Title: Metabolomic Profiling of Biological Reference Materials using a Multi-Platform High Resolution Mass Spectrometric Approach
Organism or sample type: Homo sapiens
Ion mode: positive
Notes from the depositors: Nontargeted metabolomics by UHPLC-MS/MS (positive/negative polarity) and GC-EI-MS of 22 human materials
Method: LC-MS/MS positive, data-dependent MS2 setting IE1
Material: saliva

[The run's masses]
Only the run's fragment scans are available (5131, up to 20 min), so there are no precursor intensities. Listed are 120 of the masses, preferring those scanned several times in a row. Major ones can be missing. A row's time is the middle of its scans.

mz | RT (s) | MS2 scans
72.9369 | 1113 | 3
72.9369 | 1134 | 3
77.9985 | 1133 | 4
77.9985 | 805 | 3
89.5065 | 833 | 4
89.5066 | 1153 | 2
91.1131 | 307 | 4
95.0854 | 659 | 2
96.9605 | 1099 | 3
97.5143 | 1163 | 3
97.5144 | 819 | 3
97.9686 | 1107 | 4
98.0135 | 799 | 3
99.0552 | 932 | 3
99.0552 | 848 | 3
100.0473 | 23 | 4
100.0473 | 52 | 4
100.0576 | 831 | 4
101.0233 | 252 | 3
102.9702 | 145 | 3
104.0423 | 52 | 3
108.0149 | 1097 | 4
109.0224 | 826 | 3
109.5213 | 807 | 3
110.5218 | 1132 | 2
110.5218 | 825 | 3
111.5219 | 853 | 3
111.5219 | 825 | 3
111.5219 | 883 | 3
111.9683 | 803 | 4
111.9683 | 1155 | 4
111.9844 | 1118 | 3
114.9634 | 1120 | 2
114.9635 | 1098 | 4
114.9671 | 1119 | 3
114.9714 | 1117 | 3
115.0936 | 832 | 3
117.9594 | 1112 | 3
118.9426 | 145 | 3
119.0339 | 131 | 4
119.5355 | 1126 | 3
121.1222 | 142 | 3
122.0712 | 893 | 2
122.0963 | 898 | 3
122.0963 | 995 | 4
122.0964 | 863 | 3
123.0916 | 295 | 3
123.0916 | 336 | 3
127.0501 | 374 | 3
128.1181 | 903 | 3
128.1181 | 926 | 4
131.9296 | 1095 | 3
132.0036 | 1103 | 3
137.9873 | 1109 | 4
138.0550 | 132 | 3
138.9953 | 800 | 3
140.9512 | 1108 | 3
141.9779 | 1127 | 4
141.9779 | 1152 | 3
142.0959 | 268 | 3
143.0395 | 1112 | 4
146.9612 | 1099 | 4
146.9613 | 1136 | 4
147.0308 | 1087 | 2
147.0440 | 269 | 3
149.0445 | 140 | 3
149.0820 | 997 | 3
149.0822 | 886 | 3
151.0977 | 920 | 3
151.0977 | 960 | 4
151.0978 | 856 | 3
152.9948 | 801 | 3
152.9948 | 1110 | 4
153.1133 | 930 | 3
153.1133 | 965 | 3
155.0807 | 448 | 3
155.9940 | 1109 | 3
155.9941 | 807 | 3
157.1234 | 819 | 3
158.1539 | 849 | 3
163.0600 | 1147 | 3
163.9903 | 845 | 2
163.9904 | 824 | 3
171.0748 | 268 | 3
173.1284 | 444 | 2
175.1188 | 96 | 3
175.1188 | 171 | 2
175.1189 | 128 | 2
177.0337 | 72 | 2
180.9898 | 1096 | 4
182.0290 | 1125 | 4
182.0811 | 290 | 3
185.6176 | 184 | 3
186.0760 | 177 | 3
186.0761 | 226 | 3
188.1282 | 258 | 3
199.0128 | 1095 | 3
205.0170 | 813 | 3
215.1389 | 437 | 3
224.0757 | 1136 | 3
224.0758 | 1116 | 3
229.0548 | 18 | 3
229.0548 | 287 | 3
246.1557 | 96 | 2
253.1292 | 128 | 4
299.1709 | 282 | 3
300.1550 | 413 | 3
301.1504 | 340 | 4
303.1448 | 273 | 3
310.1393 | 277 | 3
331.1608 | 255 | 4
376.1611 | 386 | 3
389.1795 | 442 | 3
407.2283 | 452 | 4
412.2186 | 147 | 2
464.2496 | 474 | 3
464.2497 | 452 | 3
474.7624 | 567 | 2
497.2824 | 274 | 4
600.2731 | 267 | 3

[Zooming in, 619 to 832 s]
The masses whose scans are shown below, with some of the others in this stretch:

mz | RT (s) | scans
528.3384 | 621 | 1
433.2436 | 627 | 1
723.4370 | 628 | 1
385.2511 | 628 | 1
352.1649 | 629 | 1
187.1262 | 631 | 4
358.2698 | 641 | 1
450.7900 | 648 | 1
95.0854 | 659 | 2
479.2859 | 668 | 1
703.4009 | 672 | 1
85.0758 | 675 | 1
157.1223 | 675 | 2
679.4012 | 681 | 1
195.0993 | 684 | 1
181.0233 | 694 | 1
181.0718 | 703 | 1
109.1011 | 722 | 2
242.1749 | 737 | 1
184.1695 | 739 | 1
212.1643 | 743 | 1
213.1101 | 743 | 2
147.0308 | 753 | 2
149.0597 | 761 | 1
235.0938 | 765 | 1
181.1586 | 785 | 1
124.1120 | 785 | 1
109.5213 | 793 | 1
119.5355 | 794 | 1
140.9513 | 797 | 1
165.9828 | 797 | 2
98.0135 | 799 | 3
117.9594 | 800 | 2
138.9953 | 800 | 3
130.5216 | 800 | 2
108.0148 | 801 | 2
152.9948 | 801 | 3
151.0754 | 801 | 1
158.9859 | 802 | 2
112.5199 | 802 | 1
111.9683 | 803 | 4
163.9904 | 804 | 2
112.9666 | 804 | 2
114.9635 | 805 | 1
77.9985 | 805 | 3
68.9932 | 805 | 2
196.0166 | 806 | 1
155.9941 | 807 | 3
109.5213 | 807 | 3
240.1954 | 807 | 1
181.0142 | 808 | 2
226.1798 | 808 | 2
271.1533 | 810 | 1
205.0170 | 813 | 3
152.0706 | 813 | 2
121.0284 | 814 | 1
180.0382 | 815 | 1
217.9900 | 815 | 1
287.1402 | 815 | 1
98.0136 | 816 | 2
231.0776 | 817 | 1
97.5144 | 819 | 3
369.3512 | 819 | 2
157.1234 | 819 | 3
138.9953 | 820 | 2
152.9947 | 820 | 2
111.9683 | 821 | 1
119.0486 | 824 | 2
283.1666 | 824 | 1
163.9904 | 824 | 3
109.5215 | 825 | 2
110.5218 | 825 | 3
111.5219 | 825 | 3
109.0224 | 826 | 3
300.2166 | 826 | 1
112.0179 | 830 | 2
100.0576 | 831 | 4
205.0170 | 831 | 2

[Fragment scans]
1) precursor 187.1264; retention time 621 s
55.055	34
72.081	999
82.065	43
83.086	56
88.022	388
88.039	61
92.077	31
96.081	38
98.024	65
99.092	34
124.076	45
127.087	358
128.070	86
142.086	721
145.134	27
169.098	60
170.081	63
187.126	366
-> Likely formula C9H18N2S ([M+H]+, ion C9H19N2S+).
Candidates for C9H18N2S [M+H]+, with the chance of each: 44% 3-cyclohexyl-1,1-dimethylthiourea, CN(C)C(=S)NC1CCCCC1; 56% not listed
Peak assignments: 187.126: precursor; 88.022: C3H6NS+ loss of C6H13N; 83.086: C6H11+ loss of C3H8N2S; 82.065: C5H8N+ loss of C4H11NS; 72.081: C4H10N+ loss of C5H9NS

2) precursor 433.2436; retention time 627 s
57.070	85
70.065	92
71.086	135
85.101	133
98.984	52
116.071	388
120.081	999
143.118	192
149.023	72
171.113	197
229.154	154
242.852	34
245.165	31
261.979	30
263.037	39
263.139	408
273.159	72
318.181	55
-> Likely formula C22H32N4O5 ([M+H]+, ion C22H33N4O5+).
Candidates for C22H32N4O5 [M+H]+, with the chance of each: 9% CC(C)CC(NC(=O)CN)C(=O)NC(Cc1ccccc1)C(=O)N1CCCC1C(=O)O (in silico); 5% CCC(C)C(NC(=O)CN)C(=O)NC(Cc1ccccc1)C(=O)N1CCCC1C(=O)O (in silico); 86% not listed
Peak assignments: 318.181: C17H24N3O3+ loss of C5H9NO2; 273.159: C16H21N2O2+ loss of C6H12N2O3; 263.139: C14H19N2O3+ loss of C8H14N2O2; 229.154: C11H21N2O3+; 171.113: C8H15N2O2+; 149.023: C8H5O3+; 143.118: C7H15N2O+; 120.081: C8H10N+; 116.071: C5H10NO2+; 85.101: C6H13+; 71.086: C5H11+; 70.065: C4H8N+; 57.070: C4H9+

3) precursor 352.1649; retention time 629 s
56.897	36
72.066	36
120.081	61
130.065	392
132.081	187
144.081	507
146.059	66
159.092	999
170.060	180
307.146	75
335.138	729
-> [M+H]+, C20H21N3O3, NC(Cc1c[nH]c2ccccc12)C(=O)NC(Cc1ccccc1)C(=O)O, Trp-Phe [level 2].
Peak assignments: 335.138: C20H19N2O3+ loss of NH3; 170.060: C11H8NO+ loss of C9H14N2O2; 159.092: C10H11N2+ tryptophan immonium; 146.059: C9H8NO+; 144.081: C10H10N+; 132.081: C9H10N+ from *Cc1c[nH]c2ccccc12; 130.065: C9H8N+ indolylmethyl (quinolinium); 120.081: C8H10N+ phenylalanine immonium

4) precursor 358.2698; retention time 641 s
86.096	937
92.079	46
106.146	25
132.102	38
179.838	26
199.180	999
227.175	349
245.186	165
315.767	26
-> Likely formula C18H35N3O4 ([M+H]+, ion C18H36N3O4+).
Candidates for C18H35N3O4 [M+H]+, with the chance of each: 15% Leu-leu-leu, CC(C)CC(N)C(=O)NC(CC(C)C)C(=O)NC(CC(C)C)C(=O)O; 4% Ile-Ile-Ile, CCC(C)C(N)C(=O)NC(C(=O)NC(C(=O)O)C(C)CC)C(C)CC; 81% not listed
Peak assignments: 245.186: C12H25N2O3+ loss of C6H11NO; 227.175: C12H23N2O2+ loss of C6H13NO2; 199.180: C11H23N2O+ loss of C7H13NO3; 86.096: C5H12N+

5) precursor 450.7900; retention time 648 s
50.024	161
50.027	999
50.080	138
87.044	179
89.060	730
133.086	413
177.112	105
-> By mass alone: 133.086 C6H13O3+, 89.060 C4H9O2+, 87.044 C4H7O2+.

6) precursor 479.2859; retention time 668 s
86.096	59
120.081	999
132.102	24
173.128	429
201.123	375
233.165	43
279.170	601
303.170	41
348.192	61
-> Likely formula C24H38N4O6 ([M+H]+, ion C24H39N4O6+). Class: Polypeptides.
Peak assignments: 348.192: C18H26N3O4+ loss of C6H13NO2; 303.170: C17H23N2O3+ loss of C7H16N2O3; 279.170: C15H23N2O3+; 233.165: C14H21N2O+; 201.123: C9H17N2O3+; 173.128: C8H17N2O2+; 120.081: C8H10N+; 86.096: C5H12N+

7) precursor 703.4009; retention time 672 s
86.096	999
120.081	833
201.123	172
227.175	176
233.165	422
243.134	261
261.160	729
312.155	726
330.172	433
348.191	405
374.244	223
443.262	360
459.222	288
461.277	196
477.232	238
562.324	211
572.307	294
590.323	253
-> Tentative composition C35H55N6O9+.
Peak assignments: 590.323: C34H44N3O6+; 572.307: C29H42N5O7+ loss of C6H13NO2; 562.324: C28H44N5O7+ loss of C7H11NO2; 459.222: C23H31N4O6+; 443.262: C19H35N6O6+; 374.244: C21H32N3O3+; 348.191: C18H26N3O4+; 330.172: C20H20N5+; 312.155: C14H22N3O5+; 261.160: C15H21N2O2+; 243.134: C11H19N2O4+; 233.165: C14H21N2O+; 227.175: C12H23N2O2+; 201.123: C9H17N2O3+; 120.081: C8H10N+; 86.096: C5H12N+

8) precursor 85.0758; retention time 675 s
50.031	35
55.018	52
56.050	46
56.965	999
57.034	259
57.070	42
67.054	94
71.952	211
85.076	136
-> Tentative composition C4H9N2+.

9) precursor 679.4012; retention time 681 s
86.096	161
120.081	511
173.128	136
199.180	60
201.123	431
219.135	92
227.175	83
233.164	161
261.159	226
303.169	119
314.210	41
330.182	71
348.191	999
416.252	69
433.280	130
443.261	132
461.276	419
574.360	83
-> Likely formula C33H54N6O9 ([M+H]+, ion C33H55N6O9+).
Peak assignments: 574.360: C30H48N5O6+ loss of C3H7NO3; 461.276: C24H37N4O5+; 443.261: C19H35N6O6+; 348.191: C18H26N3O4+; 261.159: C15H21N2O2+; 227.175: C12H23N2O2+; 201.123: C9H17N2O3+; 199.180: C11H23N2O+; 173.128: C8H17N2O2+; 120.081: C8H10N+; 86.096: C5H12N+

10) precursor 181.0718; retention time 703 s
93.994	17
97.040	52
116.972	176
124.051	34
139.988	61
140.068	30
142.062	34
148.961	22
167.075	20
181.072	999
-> Tentative composition C7H9N4O2+.

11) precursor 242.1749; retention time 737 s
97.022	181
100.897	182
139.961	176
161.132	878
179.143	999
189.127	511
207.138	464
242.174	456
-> Likely formula C13H20O3 ([M+NH4]+, ion C13H24NO3+).
Peak assignments: 242.174: precursor; 207.138: C13H19O2+ loss of H2O + NH3; 189.127: C13H17O+ loss of 2 H2O + NH3; 179.143: C12H19O+ loss of CH5NO2; 161.132: C12H17+

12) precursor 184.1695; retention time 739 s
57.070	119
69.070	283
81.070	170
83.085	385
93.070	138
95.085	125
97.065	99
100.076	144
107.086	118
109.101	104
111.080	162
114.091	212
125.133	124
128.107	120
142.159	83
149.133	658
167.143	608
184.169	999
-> The ion is C11H22NO+.
Peak assignments: 184.169: precursor; 167.143: C11H19O+ loss of NH3; 149.133: C11H17+ loss of H2O + NH3; 142.159: C9H20N+ loss of C2H2O; 128.107: C7H14NO+ loss of C4H8; 125.133: C9H17+ loss of C2H5NO; 114.091: C6H12NO+ loss of C5H10; 111.080: C7H11O+ loss of C4H11N; 109.101: C8H13+ loss of C3H9NO; 107.086: C8H11+; 100.076: C5H10NO+ loss of C6H12; 97.065: C6H9O+ loss of C5H13N; 95.085: C7H11+ loss of C4H11NO; 93.070: C7H9+; 83.085: C6H11+ loss of C5H11NO; 81.070: C6H9+ loss of C5H13NO; 69.070: C5H9+ loss of C6H13NO; 57.070: C4H9+ loss of C7H13NO

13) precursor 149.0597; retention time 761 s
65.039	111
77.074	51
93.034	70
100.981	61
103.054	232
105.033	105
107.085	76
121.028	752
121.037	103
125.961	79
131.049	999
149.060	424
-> Likely Cinnamic acid, O=C(O)C=Cc1ccccc1 (C9H8O2, [M+H]+).
Candidates for C9H8O2 [M+H]+, with the chance of each: 75% Cinnamic acid, O=C(O)C=Cc1ccccc1; 25% not listed
Peak assignments: 149.060: precursor; 131.049: C9H7O+ loss of H2O; 121.028: C7H5O2+ loss of C2H4; 105.033: C7H5O+ loss of C2H4O; 103.054: C8H7+ loss of CH2O2; 93.034: C6H5O+ loss of C3H4O; 65.039: C5H5+ loss of C4H4O2

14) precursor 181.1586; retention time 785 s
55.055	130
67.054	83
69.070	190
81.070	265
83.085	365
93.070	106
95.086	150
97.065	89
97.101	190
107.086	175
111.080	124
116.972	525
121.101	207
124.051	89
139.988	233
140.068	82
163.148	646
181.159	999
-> The ion is C12H21O+.
Peak assignments: 181.159: precursor; 163.148: C12H19+ loss of H2O; 121.101: C9H13+ loss of C3H8O; 111.080: C7H11O+ loss of C5H10; 107.086: C8H11+ loss of C4H10O; 97.101: C7H13+ loss of C5H8O; 97.065: C6H9O+ loss of C6H12; 95.086: C7H11+ loss of C5H10O; 93.070: C7H9+ loss of C5H12O; 83.085: C6H11+ loss of C6H10O; 81.070: C6H9+ loss of C6H12O; 69.070: C5H9+ loss of C7H12O; 67.054: C5H7+ loss of C7H14O; 55.055: C4H7+ loss of C8H14O

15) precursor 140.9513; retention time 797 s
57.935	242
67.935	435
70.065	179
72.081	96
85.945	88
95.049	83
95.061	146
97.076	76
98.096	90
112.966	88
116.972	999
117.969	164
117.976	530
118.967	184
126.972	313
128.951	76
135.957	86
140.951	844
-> Likely inorganic or metal-containing ion.

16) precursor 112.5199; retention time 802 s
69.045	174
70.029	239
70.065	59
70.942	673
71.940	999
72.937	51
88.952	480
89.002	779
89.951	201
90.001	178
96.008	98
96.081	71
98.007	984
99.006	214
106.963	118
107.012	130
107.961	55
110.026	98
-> Unassigned.

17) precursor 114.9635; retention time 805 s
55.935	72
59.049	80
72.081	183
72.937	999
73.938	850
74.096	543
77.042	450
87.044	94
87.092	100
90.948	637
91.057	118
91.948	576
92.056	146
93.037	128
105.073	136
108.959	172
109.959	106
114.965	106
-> Likely inorganic or metal-containing ion.

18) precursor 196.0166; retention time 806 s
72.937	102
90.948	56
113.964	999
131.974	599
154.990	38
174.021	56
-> Likely inorganic or metal-containing ion.

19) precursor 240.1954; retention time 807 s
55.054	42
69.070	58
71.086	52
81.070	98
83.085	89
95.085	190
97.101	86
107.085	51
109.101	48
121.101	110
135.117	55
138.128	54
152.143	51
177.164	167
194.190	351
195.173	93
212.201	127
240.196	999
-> The ion is C14H26NO2+.
Candidates, with the chance of each: 11% 14-amino-14-oxotetradecanoic acid, NC(=O)CCCCCCCCCCCCC(=O)O as [M+H-H2O]+ (in silico); 9% azacyclopentadecane-2,15-dione, O=C1CCCCCCCCCCCCC(=O)N1 as [M+H]+; 5% 13-cyanotridecanoic acid, N#CCCCCCCCCCCCCC(=O)O as [M+H]+; 75% not listed
Peak assignments: 240.196: precursor; 212.201: C13H26NO+ loss of CO; 195.173: C13H23O+ loss of CH3NO; 194.190: C13H24N+ loss of CH2O2; 177.164: C13H21+ loss of CH5NO2; 152.143: C10H18N+ loss of C4H8O2; 138.128: C9H16N+ loss of C5H10O2; 135.117: C10H15+ loss of C4H11NO2; 121.101: C9H13+ loss of C5H13NO2; 109.101: C8H13+ loss of C6H13NO2; 107.085: C8H11+ loss of C6H15NO2; 97.101: C7H13+ loss of C7H13NO2; 95.085: C7H11+ loss of C7H15NO2; 83.085: C6H11+ loss of C8H15NO2; 81.070: C6H9+ loss of C8H17NO2; 71.086: C5H11+ loss of C9H15NO2; 69.070: C5H9+ loss of C9H17NO2; 55.054: C4H7+ loss of C10H19NO2

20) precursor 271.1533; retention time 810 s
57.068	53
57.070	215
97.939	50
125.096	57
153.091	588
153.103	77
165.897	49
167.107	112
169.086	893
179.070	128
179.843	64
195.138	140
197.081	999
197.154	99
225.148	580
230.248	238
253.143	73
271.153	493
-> Likely formula C14H22O5 ([M+H]+, ion C14H23O5+).
Peak assignments: 271.153: precursor; 253.143: C14H21O4+ loss of H2O; 225.148: C13H21O3+ loss of CH2O2; 197.154: C12H21O2+ loss of C2H2O3; 197.081: C10H13O4+ loss of C4H10O; 195.138: C12H19O2+ loss of C2H4O3; 169.086: C9H13O3+ loss of C5H10O2; 167.107: C10H15O2+ loss of C4H8O3; 153.091: C9H13O2+ loss of C5H10O3; 125.096: C8H13O+ loss of C6H10O4; 57.070: C4H9+

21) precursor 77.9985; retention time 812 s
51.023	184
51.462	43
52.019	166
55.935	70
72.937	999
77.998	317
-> Likely inorganic or metal-containing ion.

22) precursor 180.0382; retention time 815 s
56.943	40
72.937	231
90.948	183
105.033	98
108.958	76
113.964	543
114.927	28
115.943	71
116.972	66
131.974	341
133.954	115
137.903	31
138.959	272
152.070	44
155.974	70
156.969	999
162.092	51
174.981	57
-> Likely inorganic or metal-containing ion.

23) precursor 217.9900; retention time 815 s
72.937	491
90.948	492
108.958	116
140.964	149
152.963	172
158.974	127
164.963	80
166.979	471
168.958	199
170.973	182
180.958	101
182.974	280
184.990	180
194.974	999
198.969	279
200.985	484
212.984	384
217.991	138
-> Likely inorganic or metal-containing ion.

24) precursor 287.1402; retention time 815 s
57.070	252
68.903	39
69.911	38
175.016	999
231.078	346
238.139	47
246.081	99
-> Likely formula C14H23O4P ([M+H]+, ion C14H24O4P+).
Candidates for C14H23O4P [M+H]+, with the chance of each: 33% (2,4-ditert-butylphenyl) dihydrogen phosphate, CC(C)(C)c1ccc(OP(=O)(O)O)c(C(C)(C)C)c1; 5% (3,5-ditert-butylphenyl) dihydrogen phosphate, CC(C)(C)c1cc(OP(=O)(O)O)cc(C(C)(C)C)c1; 62% not listed
Peak assignments: 231.078: C10H16O4P+ loss of C4H8; 175.016: C6H8O4P+ loss of C8H16; 57.070: C4H9+

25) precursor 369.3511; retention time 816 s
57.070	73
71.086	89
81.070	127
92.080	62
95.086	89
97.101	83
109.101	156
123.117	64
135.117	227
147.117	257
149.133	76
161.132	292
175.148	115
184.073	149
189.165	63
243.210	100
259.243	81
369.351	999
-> Level 4: C27H45+.
Peak assignments: 369.351: precursor; 259.243: C19H31+ loss of C8H14; 243.210: C18H27+ loss of C9H18; 175.148: C13H19+ loss of C14H26; 161.132: C12H17+; 149.133: C11H17+; 147.117: C11H15+; 135.117: C10H15+; 123.117: C9H15+; 109.101: C8H13+; 97.101: C7H13+; 95.086: C7H11+; 81.070: C6H9+; 71.086: C5H11+; 57.070: C4H9+

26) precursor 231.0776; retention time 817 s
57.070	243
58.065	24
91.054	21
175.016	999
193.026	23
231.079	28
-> Likely formula C10H15O4P ([M+H]+, ion C10H16O4P+).
Candidates for C10H15O4P [M+H]+, with the chance of each: 10% (4-tert-butylphenyl) dihydrogen phosphate, CC(C)(C)c1ccc(OP(=O)(O)O)cc1; 90% not listed
Peak assignments: 231.079: precursor; 175.016: C6H8O4P+ loss of C4H8; 57.070: C4H9+ loss of C6H7O4P

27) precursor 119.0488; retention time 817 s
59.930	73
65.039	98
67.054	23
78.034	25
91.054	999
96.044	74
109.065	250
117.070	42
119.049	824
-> The ion is C8H7O+.
Peak assignments: 119.049: precursor; 91.054: C7H7+ loss of CO; 65.039: C5H5+ loss of C3H2O

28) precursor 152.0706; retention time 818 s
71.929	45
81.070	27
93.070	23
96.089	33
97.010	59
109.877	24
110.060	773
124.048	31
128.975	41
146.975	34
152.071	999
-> Likely formula C8H9NO2 ([M+H]+, ion C8H10NO2+).
Candidates for C8H9NO2 [M+H]+, with the chance of each: 18% Acetaminophen, CC(=O)Nc1ccc(O)cc1; 82% not listed
Peak assignments: 152.071: precursor; 110.060: C6H8NO+ loss of C2H2O

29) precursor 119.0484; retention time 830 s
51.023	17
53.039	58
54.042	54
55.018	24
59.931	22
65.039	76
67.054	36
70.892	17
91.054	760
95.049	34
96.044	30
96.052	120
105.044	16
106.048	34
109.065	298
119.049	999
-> Mass differences fit CO to 91.054. By mass alone: 91.054 C7H7+, 65.039 C5H5+, 53.039 C4H5+.

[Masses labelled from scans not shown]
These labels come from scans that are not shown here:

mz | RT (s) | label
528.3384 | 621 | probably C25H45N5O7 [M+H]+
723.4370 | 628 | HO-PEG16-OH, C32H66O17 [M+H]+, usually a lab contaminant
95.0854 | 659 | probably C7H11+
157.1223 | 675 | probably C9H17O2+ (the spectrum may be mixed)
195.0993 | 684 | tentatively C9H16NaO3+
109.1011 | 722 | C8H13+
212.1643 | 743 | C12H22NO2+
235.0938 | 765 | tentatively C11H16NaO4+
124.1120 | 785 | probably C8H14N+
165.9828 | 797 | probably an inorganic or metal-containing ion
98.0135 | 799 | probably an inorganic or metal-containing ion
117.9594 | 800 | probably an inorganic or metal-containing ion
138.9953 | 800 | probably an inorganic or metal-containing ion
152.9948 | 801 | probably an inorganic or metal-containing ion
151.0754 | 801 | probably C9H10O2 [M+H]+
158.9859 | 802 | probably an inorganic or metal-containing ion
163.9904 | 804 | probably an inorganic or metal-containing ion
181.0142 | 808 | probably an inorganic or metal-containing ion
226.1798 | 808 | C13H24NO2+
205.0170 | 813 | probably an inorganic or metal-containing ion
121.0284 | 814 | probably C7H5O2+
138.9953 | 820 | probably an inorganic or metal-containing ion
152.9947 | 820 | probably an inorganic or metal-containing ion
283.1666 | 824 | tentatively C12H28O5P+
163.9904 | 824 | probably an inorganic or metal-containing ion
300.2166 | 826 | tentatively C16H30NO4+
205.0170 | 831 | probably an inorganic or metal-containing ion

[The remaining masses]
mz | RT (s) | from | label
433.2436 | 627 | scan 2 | probably C22H32N4O5 [M+H]+
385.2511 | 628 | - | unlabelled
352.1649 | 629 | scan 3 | putatively Trp-Phe, C20H21N3O3 [M+H]+
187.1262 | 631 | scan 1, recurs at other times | probably C9H18N2S [M+H]+ (perhaps background, or a peak's tail)
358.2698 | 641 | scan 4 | probably C18H35N3O4 [M+H]+
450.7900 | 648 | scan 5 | unlabelled
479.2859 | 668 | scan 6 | probably C24H38N4O6 [M+H]+
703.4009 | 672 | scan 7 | tentatively C35H55N6O9+
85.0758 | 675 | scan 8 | tentatively C4H9N2+
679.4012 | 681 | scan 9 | probably C33H54N6O9 [M+H]+
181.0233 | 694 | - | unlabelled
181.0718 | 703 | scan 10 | tentatively C7H9N4O2+
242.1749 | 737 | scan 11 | probably C13H20O3 [M+NH4]+
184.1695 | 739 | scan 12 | C11H22NO+
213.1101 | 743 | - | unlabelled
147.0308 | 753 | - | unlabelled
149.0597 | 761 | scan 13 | likely Cinnamic acid, C9H8O2 [M+H]+
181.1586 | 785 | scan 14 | C12H21O+
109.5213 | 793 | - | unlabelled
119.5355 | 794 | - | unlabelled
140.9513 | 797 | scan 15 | probably an inorganic or metal-containing ion
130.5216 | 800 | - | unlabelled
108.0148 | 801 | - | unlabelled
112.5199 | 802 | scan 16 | unlabelled
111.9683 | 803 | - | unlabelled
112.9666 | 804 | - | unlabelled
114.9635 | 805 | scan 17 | probably an inorganic or metal-containing ion
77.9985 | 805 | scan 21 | probably an inorganic or metal-containing ion
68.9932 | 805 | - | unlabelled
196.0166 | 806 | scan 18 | probably an inorganic or metal-containing ion
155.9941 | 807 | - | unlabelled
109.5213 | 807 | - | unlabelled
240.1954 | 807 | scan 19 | C14H26NO2+
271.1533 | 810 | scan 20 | probably C14H22O5 [M+H]+
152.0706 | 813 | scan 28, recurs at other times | probably C8H9NO2 [M+H]+ (perhaps background, or a peak's tail)
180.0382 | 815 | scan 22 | probably an inorganic or metal-containing ion
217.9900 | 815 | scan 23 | probably an inorganic or metal-containing ion
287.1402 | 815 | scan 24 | probably C14H23O4P [M+H]+
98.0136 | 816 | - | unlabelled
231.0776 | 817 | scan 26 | probably C10H15O4P [M+H]+
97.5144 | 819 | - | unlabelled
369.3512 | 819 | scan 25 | C27H45+
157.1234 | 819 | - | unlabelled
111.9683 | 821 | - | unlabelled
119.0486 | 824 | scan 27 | C8H7O+
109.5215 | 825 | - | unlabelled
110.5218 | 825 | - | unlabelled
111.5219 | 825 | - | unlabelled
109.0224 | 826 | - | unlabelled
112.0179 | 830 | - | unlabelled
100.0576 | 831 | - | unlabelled